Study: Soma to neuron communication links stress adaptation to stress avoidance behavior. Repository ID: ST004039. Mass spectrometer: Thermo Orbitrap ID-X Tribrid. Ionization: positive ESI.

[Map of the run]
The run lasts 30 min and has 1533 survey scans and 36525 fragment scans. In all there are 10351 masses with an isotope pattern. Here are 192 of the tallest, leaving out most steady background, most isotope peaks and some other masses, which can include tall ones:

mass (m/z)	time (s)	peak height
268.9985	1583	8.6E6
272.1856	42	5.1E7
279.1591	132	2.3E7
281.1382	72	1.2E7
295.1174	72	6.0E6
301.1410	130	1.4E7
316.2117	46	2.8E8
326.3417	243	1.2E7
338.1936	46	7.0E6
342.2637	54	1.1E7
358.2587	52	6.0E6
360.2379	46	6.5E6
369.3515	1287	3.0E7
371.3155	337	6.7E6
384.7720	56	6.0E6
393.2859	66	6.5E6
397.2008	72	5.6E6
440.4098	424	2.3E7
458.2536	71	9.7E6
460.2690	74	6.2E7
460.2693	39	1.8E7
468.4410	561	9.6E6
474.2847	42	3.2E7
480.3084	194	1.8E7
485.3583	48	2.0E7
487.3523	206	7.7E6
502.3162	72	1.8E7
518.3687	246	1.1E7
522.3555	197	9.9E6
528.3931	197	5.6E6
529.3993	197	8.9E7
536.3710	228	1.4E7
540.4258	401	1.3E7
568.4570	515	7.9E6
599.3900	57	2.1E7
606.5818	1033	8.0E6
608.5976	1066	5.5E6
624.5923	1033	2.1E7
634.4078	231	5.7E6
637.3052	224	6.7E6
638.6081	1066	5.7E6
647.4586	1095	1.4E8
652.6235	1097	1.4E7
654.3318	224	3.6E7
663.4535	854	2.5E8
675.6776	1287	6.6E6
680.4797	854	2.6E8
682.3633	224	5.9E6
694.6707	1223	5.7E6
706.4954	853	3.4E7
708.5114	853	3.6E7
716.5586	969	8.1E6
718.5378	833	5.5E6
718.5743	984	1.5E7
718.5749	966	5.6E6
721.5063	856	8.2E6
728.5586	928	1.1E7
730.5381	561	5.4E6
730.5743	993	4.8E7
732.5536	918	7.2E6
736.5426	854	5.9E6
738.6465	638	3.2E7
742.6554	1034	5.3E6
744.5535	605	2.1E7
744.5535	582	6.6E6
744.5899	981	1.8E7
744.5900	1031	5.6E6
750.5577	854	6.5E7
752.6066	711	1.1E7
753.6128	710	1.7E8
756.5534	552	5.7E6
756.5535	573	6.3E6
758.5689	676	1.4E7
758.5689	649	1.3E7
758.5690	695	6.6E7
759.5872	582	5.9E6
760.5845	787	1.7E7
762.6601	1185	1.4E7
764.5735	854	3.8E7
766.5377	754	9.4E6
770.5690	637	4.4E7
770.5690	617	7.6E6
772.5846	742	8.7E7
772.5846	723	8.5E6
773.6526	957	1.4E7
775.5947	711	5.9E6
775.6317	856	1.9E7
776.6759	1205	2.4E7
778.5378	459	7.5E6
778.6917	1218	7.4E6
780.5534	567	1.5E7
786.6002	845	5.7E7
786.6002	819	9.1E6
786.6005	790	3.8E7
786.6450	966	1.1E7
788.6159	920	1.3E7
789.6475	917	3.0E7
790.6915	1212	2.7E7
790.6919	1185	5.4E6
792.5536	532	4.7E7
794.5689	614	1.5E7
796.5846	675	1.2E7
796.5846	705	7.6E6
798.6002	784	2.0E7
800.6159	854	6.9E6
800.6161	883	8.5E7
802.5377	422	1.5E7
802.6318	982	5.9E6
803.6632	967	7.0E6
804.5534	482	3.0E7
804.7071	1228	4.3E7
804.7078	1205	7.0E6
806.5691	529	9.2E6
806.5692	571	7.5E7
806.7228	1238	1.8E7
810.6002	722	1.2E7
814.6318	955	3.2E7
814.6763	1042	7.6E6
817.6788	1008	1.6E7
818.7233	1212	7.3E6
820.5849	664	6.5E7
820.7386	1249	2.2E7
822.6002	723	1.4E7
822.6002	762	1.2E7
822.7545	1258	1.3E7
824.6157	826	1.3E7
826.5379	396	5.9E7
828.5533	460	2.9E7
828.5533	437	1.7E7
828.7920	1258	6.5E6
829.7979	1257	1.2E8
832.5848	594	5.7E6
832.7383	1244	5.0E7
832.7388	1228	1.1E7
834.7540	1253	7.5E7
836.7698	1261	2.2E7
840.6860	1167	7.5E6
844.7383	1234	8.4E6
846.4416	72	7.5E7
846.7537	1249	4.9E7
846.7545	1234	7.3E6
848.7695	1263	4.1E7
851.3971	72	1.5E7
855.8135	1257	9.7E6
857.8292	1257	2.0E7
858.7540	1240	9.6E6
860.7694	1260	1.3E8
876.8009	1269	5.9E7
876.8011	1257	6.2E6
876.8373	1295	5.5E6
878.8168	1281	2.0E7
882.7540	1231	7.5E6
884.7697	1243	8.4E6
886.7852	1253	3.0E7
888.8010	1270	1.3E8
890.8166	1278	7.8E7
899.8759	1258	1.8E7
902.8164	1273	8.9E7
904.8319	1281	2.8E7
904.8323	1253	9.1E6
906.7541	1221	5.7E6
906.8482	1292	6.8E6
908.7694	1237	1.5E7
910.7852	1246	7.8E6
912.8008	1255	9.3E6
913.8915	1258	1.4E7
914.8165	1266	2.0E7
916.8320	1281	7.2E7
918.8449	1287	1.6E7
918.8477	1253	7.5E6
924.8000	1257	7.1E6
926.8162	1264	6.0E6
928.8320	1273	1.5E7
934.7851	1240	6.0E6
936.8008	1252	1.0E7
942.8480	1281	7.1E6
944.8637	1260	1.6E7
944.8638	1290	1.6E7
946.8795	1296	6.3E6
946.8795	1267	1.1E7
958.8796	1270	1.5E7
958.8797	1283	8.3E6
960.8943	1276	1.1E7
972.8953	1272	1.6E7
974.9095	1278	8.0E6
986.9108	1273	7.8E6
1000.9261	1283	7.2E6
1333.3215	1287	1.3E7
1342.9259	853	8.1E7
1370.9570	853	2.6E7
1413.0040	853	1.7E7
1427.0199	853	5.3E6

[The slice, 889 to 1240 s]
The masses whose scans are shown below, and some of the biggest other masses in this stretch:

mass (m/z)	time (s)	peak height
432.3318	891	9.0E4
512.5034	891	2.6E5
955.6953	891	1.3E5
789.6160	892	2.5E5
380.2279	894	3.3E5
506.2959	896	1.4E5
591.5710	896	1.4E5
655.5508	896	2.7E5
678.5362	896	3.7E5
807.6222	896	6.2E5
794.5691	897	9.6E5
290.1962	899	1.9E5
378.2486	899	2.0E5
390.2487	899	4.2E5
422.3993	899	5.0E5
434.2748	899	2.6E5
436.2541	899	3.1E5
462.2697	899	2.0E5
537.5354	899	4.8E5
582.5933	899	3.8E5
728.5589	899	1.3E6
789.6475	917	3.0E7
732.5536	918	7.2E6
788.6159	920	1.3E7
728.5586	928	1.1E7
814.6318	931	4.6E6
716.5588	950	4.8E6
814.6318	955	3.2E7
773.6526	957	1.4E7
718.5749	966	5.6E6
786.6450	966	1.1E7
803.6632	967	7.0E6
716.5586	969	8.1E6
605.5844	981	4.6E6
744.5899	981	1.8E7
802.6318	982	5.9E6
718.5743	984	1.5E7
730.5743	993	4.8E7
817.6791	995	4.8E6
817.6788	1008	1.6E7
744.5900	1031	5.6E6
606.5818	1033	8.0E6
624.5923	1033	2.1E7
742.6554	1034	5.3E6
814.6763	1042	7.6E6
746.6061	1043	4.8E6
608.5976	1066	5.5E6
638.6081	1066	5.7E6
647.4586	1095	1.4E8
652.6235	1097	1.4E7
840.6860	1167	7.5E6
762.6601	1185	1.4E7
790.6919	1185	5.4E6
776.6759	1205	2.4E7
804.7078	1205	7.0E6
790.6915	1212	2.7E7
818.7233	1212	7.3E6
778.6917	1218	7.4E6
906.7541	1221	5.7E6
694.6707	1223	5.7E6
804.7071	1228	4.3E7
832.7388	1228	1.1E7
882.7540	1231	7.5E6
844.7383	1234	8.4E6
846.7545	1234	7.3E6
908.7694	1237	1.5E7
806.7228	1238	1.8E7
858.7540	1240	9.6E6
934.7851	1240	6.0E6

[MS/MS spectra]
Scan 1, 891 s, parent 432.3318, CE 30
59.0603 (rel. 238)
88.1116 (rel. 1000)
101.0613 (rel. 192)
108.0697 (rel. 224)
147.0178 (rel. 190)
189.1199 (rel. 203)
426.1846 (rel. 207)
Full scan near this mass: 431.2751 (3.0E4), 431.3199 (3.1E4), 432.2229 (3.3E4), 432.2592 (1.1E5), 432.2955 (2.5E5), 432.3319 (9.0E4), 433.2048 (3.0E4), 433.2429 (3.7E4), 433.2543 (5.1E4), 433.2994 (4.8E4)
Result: Candidate ion formulas, none certain: C23H46NO6+, score 0.17. Fragments with one fitting formula: 88.1116 C5H14N+, 59.0603 C2H7N2+. The spectrum may be mixed.

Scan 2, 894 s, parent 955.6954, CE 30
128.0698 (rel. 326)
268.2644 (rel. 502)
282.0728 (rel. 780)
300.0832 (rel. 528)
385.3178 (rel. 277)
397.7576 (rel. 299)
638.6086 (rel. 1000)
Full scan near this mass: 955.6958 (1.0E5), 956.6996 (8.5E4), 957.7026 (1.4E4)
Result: Assigned product ions: 638.6086 C40H80NO4+, 300.0832 C9H19NO8P+, 282.0728 C9H17NO7P+, 128.0698 C6H10NO2+. Tentative composition C49H100N2O13P+. Confidence 0.62.

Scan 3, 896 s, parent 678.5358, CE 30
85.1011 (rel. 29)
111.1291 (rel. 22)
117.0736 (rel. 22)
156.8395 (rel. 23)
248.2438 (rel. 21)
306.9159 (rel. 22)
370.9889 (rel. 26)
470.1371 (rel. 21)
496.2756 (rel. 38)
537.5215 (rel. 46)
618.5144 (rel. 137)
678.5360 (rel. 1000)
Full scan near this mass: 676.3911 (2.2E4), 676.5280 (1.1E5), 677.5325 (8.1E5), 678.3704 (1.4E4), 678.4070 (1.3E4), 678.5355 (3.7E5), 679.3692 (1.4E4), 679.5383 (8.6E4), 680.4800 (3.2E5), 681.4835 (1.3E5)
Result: Ion formula C39H74NaO7+; adduct and structure open. What was isolated is the M+1 isotope of that ion.

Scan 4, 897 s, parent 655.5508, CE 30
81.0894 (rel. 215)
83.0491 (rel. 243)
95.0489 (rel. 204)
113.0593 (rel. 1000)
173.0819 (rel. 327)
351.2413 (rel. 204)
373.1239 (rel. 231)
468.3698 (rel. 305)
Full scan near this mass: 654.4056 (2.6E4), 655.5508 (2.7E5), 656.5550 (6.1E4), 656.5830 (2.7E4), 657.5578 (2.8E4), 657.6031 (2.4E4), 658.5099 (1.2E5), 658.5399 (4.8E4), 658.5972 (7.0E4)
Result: Tentative composition C39H75O7+. Another ion of the same compound would help confirm this. Confidence 0.80.

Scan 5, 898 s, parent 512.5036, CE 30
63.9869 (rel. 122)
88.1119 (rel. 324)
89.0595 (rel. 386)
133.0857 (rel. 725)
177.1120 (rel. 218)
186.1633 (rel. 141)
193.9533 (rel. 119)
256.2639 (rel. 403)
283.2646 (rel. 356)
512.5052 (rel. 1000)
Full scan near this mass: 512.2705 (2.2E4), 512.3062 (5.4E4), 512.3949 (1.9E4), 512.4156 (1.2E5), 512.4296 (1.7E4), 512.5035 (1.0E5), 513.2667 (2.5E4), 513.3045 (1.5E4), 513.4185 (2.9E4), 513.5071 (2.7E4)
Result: Tentative composition C32H66NO3+. This scan alone may not settle the call. Confidence 0.86. The spectrum may be mixed.

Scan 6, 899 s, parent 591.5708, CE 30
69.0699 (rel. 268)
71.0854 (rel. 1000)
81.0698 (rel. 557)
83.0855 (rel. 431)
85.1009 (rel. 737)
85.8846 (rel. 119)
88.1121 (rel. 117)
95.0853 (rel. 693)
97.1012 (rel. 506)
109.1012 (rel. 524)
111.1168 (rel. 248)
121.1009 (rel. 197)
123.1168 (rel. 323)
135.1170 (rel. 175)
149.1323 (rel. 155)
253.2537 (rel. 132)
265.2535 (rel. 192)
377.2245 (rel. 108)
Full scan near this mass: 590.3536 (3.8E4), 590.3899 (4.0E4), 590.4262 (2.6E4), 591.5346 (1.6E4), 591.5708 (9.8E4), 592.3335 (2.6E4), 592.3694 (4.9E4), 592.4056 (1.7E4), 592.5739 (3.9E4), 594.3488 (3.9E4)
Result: Fragments with one fitting formula: 109.1012 C8H13+, 95.0853 C7H11+, 85.1009 C6H13+, 81.0698 C6H9+, 71.0854 C5H11+.

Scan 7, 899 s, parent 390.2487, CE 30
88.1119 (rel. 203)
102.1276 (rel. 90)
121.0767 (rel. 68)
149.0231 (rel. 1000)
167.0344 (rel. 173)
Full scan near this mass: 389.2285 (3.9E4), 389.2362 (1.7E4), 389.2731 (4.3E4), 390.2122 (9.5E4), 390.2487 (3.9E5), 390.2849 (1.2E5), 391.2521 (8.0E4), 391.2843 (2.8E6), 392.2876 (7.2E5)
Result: Fragments with one fitting formula: 102.1276 C6H16N+, 88.1119 C5H14N+.

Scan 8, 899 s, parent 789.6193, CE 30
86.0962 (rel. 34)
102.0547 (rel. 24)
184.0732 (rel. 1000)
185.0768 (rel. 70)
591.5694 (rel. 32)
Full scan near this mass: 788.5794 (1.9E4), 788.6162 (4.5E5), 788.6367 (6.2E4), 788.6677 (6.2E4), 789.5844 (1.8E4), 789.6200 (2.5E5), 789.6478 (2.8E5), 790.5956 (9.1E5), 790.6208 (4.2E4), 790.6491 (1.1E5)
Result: [M+H]+ of PC 36:1, C44H86NO8P. What was isolated is the M+1 isotope of that ion. Confidence 0.92. The spectrum may be mixed.

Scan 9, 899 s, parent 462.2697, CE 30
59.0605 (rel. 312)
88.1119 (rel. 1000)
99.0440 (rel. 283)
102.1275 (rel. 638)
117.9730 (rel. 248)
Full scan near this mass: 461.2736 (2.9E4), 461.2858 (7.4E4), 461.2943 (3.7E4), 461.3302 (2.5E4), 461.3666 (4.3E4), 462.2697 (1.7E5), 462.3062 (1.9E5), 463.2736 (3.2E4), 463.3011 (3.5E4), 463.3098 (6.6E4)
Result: Fragments with one fitting formula: 102.1275 C6H16N+, 99.0440 C5H7O2+, 88.1119 C5H14N+, 59.0605 C2H7N2+. The spectrum may be mixed.

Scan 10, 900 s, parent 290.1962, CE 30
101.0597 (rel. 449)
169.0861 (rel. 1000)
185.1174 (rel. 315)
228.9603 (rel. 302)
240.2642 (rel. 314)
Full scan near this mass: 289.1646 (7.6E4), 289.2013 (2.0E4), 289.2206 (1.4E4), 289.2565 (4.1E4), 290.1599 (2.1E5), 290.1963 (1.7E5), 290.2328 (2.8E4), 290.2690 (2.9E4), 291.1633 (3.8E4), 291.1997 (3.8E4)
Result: Tentative composition C14H28NO5+. This scan alone may not settle the call. Some main peaks are unassigned, so the spectrum may be mixed. The spectrum may be mixed.

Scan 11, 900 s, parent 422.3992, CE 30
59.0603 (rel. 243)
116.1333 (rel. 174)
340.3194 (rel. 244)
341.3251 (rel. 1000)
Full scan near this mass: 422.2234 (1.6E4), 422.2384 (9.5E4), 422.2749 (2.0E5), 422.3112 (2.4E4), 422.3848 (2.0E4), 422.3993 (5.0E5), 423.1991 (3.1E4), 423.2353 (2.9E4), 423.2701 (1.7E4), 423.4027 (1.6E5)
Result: Ion formula C27H52NO2+; adduct and structure open. This scan alone may not settle the call. Some main peaks are unassigned, so the spectrum may be mixed.

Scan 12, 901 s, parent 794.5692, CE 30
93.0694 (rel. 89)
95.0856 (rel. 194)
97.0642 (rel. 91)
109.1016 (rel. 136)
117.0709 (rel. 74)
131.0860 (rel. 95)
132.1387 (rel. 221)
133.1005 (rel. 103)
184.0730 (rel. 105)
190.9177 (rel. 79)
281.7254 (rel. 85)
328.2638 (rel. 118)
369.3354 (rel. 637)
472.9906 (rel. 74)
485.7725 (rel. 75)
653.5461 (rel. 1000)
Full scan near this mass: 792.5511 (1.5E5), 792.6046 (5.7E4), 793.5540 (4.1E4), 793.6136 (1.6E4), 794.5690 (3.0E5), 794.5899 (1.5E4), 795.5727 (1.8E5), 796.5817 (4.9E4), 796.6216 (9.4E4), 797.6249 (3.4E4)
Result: Peaks explained: 369.3354 C23H45O3+, 132.1387 C7H18NO+, 109.1016 C8H13+, 95.0856 C7H11+. Ion formula C45H81NO8P+; adduct and structure open. Confidence 1.00. Likely class: Glycerophospholipids.

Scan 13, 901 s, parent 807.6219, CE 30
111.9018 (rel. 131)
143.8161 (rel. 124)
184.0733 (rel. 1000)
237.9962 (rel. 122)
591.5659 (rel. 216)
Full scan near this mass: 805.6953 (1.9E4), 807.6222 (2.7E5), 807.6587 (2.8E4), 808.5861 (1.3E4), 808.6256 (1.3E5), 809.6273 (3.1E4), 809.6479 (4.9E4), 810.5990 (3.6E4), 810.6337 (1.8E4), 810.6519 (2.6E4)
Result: Likely the lipid PS O-37:1 (C43H84NO9P, [M+NH4]+). Confidence 0.72.

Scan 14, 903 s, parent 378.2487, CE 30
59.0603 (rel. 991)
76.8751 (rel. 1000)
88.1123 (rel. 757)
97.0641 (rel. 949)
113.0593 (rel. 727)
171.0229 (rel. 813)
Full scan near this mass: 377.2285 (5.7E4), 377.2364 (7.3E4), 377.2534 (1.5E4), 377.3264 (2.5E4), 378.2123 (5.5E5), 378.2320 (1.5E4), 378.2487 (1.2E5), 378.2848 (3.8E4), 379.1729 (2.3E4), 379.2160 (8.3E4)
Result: Tentative composition C18H36NO7+. This scan alone may not settle the call. The spectrum may be mixed.

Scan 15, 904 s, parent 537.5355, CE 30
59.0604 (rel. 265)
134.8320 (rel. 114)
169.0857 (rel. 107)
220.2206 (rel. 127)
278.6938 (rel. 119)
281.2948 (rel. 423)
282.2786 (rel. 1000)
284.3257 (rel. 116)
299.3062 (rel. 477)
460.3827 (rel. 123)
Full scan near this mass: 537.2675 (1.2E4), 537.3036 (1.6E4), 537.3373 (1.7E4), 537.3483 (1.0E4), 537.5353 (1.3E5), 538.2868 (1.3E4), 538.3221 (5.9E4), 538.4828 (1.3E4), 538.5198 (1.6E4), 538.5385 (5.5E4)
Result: Fragments: 299.3062 C18H39N2O+, 282.2786 C18H36NO+, 281.2948 C18H37N2+, 59.0604 C2H7N2+. [M+H]+ of C34H68N2O2; a weak lead is N-[2-(hexadecanoylamino)ethyl]hexadecanamide, CCCCCCCCCCCCCCCC(=O)NCCNC(=O)CCCCCCCCCCCCCCC or something close to it. Confidence 0.65. Likely class: Fatty Acyls.

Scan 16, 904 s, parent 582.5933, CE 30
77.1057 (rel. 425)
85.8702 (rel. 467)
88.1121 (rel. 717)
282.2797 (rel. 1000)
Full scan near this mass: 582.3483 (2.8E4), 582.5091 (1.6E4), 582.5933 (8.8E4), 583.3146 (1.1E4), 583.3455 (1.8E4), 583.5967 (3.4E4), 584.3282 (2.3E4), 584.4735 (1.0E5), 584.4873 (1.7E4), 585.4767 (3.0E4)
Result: [M+NH4]+ of C36H72N2O2; a weak lead is N-[2-(hexadecanoylamino)ethyl]octadecanamide, CCCCCCCCCCCCCCCCCC(=O)NCCNC(=O)CCCCCCCCCCCCCCC or something close to it. This scan alone may not settle the call. Confidence 0.59.

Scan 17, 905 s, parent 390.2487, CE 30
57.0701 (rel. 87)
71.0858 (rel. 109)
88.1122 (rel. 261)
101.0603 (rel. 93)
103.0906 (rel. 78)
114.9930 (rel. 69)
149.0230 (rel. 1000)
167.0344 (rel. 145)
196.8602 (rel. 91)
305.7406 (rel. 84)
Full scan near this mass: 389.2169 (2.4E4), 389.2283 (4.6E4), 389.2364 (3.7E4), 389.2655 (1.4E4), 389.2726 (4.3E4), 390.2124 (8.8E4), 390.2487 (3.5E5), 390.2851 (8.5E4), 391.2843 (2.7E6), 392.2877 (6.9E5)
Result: Fragments with one fitting formula: 88.1122 C5H14N+, 71.0858 C5H11+, 57.0701 C4H9+.

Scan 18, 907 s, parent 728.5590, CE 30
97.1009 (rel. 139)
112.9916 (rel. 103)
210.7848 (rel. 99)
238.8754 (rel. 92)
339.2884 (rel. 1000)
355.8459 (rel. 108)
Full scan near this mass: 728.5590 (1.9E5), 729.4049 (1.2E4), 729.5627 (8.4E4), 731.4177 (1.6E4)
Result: Fragment formulas: 339.2884 C21H39O3+, 97.1009 C7H13+. Tentative composition C41H79NO7P+. Confidence 0.85. Likely class: Glycerophospholipids.

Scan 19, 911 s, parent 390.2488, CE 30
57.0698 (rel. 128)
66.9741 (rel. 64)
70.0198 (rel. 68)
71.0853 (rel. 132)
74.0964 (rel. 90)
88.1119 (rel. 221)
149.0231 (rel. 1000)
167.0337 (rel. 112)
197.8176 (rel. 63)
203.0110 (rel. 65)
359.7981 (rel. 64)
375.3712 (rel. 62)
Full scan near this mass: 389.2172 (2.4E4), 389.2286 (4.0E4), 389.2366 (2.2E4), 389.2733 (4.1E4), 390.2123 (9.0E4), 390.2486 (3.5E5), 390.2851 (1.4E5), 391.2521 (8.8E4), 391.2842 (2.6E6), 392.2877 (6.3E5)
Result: Fragments with one fitting formula: 88.1119 C5H14N+, 74.0964 C4H12N+, 71.0853 C5H11+, 57.0698 C4H9+.

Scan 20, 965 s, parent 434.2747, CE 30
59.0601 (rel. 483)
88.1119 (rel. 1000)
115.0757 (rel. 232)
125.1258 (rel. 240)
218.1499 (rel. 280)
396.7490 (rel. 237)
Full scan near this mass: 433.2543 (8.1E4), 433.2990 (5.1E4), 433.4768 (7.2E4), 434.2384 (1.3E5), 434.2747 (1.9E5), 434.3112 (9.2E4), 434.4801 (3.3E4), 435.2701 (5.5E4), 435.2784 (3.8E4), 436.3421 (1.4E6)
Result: Fragments with one fitting formula: 88.1119 C5H14N+, 59.0601 C2H7N2+. The spectrum may be mixed.

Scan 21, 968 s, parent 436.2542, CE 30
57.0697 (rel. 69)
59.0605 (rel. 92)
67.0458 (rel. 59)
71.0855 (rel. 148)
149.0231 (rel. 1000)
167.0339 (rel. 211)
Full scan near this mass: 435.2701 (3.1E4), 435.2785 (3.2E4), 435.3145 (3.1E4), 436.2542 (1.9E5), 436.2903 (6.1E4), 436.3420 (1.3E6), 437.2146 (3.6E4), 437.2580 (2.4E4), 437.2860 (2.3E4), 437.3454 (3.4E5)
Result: Fragments with one fitting formula: 71.0855 C5H11+, 59.0605 C2H7N2+, 57.0697 C4H9+. The spectrum may be mixed.

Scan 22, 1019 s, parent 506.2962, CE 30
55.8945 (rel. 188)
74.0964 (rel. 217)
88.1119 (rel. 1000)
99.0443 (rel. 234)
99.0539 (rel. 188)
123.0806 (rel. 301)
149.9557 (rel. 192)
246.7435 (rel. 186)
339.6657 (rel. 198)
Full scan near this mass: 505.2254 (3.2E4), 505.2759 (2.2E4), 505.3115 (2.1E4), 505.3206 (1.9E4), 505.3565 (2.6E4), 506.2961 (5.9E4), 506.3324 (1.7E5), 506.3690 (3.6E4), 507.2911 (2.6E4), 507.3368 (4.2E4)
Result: Candidate ion formulas, none certain: C24H44NO10+, score 0.42. Fragments with one fitting formula: 123.0806 C8H11O+, 99.0443 C5H7O2+, 88.1119 C5H14N+, 74.0964 C4H12N+. The spectrum may be mixed.

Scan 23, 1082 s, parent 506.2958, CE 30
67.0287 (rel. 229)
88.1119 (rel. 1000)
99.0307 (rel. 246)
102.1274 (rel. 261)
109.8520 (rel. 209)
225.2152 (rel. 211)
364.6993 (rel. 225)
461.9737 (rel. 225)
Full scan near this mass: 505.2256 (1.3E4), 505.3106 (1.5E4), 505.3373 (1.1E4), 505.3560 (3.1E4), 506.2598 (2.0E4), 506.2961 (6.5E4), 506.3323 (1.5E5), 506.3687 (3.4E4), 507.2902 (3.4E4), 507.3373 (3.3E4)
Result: Fragments with one fitting formula: 102.1274 C6H16N+, 88.1119 C5H14N+, 67.0287 C3H3N2+. The spectrum may be mixed.

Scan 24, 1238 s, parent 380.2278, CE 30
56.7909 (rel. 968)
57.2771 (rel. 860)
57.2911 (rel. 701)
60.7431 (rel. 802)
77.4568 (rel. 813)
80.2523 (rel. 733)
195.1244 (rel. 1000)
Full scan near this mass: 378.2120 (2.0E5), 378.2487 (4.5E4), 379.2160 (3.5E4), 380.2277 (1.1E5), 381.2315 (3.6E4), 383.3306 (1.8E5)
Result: Tentative composition C17H34NO8+. Another ion of the same compound would help confirm this. Some main peaks are unassigned, so the spectrum may be mixed.

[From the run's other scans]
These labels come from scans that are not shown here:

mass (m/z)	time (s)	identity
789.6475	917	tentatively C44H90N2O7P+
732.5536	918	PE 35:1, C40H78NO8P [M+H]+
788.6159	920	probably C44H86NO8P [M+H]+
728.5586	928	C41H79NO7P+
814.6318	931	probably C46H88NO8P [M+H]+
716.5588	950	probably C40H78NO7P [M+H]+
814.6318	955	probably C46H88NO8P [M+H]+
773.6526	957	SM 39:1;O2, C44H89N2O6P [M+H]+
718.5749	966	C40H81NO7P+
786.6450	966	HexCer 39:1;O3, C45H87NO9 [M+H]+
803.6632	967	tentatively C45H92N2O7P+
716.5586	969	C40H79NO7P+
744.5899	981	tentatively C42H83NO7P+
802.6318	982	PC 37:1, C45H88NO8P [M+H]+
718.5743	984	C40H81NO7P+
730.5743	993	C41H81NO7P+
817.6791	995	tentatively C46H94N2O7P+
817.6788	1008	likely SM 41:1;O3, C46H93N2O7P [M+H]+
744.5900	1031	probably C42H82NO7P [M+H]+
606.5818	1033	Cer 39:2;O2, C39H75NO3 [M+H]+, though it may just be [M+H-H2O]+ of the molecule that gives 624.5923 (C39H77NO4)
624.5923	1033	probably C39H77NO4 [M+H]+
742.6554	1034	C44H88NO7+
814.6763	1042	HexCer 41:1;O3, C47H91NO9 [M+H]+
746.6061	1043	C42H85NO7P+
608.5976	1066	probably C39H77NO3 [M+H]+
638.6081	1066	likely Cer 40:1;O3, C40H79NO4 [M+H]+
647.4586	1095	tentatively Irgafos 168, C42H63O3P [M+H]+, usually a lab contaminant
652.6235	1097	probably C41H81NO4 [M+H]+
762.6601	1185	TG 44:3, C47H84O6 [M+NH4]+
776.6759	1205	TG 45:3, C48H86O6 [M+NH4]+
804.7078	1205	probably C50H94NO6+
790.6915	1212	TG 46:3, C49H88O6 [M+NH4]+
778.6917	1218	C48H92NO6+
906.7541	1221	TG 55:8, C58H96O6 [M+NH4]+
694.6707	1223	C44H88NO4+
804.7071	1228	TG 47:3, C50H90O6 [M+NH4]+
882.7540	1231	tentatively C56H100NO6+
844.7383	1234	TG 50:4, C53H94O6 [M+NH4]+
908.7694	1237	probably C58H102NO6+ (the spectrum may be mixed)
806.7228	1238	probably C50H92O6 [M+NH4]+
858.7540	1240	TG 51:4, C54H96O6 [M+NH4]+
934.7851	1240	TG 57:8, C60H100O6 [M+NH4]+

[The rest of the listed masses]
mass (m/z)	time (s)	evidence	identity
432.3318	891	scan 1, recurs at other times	unlabelled (perhaps background, or a peak's tail)
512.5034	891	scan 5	tentatively C32H66NO3+ (the spectrum may be mixed)
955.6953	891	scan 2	tentatively C49H100N2O13P+
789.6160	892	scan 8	perhaps an isotope peak of C44H87NO8P+
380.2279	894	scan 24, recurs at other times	tentatively C17H34NO8+ (the spectrum may be mixed) (perhaps background, or a peak's tail)
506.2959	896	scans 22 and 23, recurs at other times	unlabelled (perhaps background, or a peak's tail)
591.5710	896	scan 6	unlabelled
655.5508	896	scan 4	tentatively C39H75O7+
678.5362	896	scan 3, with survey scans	probably an isotope peak of 677.5324
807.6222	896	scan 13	likely PS O-37:1, C43H84NO9P [M+NH4]+
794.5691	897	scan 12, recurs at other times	C45H81NO8P+ (perhaps background, or a peak's tail)
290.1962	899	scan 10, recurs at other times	tentatively C14H28NO5+ (the spectrum may be mixed) (perhaps background, or a peak's tail)
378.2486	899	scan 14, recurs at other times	tentatively C18H36NO7+ (the spectrum may be mixed) (perhaps background, or a peak's tail)
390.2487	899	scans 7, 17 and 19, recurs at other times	unlabelled (perhaps background, or a peak's tail)
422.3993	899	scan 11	probably C27H52NO2+ (the spectrum may be mixed)
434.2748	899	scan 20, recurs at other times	unlabelled (perhaps background, or a peak's tail)
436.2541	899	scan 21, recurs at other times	unlabelled (perhaps background, or a peak's tail)
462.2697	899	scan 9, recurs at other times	unlabelled (perhaps background, or a peak's tail)
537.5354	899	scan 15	tentatively N-[2-(hexadecanoylamino)ethyl]hexadecanamide or an isomer, C34H68N2O2 [M+H]+, usually a lab contaminant
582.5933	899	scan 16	tentatively N-[2-(hexadecanoylamino)ethyl]octadecanamide or an isomer, C36H72N2O2 [M+NH4]+, usually a lab contaminant
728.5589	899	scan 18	tentatively C41H79NO7P+
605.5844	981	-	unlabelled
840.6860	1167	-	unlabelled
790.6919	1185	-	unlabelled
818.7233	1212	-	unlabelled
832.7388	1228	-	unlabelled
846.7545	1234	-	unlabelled